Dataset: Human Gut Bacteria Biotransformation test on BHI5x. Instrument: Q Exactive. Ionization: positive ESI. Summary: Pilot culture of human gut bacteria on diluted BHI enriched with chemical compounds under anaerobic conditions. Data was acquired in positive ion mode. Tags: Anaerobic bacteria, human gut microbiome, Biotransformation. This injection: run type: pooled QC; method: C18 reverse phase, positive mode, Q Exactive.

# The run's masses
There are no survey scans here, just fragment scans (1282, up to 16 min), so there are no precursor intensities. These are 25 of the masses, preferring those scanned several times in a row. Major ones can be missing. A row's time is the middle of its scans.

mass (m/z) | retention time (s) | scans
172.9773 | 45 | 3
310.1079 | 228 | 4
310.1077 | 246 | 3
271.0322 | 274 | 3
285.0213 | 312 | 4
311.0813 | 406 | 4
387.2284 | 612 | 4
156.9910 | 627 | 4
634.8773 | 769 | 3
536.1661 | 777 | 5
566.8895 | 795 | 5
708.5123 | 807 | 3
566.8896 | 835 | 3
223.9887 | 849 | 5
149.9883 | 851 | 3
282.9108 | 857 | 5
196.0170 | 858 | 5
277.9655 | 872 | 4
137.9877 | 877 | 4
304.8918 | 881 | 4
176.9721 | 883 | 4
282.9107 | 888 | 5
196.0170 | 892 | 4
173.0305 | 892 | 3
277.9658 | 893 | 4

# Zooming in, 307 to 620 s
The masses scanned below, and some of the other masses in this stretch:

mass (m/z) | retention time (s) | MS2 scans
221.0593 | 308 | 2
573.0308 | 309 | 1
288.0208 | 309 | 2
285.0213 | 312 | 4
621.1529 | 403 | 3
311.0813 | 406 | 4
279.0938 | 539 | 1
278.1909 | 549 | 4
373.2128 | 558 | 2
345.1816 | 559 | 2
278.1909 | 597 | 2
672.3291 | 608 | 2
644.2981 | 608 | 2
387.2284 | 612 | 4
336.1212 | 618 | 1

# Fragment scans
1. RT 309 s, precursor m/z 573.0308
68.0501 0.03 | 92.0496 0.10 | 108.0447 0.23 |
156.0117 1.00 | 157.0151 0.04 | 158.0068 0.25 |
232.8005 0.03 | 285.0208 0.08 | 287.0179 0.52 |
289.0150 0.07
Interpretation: The ion at 287.0179 would be the monomer if this is a proton-bound dimer. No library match. No confident formula.

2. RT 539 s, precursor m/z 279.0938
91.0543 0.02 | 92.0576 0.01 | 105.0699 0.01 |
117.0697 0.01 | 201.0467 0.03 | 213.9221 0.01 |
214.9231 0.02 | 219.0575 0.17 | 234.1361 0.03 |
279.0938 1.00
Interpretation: Tentative composition C18H16OP+. The call may need more than this one scan.

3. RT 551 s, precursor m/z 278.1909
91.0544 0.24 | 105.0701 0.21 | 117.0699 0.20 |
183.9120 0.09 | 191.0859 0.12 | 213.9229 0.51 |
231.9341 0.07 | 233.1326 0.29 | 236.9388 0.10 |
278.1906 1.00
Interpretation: Composition C20H24N+; not identified further. Likely class: Dibenzocycloheptenes.
Annotated peaks:
- 91.0544 C7H7+
- 105.0701 C8H9+
- 117.0699 C9H9+
- 191.0859 C15H11+ loss of C5H13N
- 233.1326 C18H17+ loss of C2H7N
- 278.1906 precursor

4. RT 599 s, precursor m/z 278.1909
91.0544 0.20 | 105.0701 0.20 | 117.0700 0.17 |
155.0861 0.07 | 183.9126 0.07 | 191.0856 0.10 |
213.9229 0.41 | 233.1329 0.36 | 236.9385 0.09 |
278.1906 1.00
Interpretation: Composition C20H24N+; not identified further.
Annotated peaks:
- 91.0544 C7H7+
- 105.0701 C8H9+
- 117.0700 C9H9+
- 155.0861 C12H11+
- 191.0856 C15H11+ loss of C5H13N
- 233.1329 C18H17+ loss of C2H7N
- 278.1906 precursor

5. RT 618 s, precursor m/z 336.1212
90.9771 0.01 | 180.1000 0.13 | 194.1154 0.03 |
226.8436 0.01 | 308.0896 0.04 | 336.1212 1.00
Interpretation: Tentative composition C18H19NNaO4+.

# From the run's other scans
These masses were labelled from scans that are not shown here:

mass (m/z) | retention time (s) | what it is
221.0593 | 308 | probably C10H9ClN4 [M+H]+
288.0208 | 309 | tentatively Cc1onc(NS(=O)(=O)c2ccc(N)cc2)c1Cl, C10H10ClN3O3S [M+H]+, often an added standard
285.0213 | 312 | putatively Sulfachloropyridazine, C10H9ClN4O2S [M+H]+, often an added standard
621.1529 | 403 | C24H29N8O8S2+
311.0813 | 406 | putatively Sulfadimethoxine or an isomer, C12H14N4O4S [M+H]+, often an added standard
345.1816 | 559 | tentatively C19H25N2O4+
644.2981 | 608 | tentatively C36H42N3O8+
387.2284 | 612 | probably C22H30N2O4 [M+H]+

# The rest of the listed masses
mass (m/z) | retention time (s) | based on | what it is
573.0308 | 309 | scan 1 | unknown
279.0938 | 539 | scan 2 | tentatively C18H16OP+
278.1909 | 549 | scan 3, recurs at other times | C20H24N+ (perhaps background, or a peak's tail)
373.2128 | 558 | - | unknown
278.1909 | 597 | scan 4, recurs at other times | C20H24N+ (perhaps background, or a peak's tail)
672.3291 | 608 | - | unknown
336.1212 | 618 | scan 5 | tentatively C18H19NNaO4+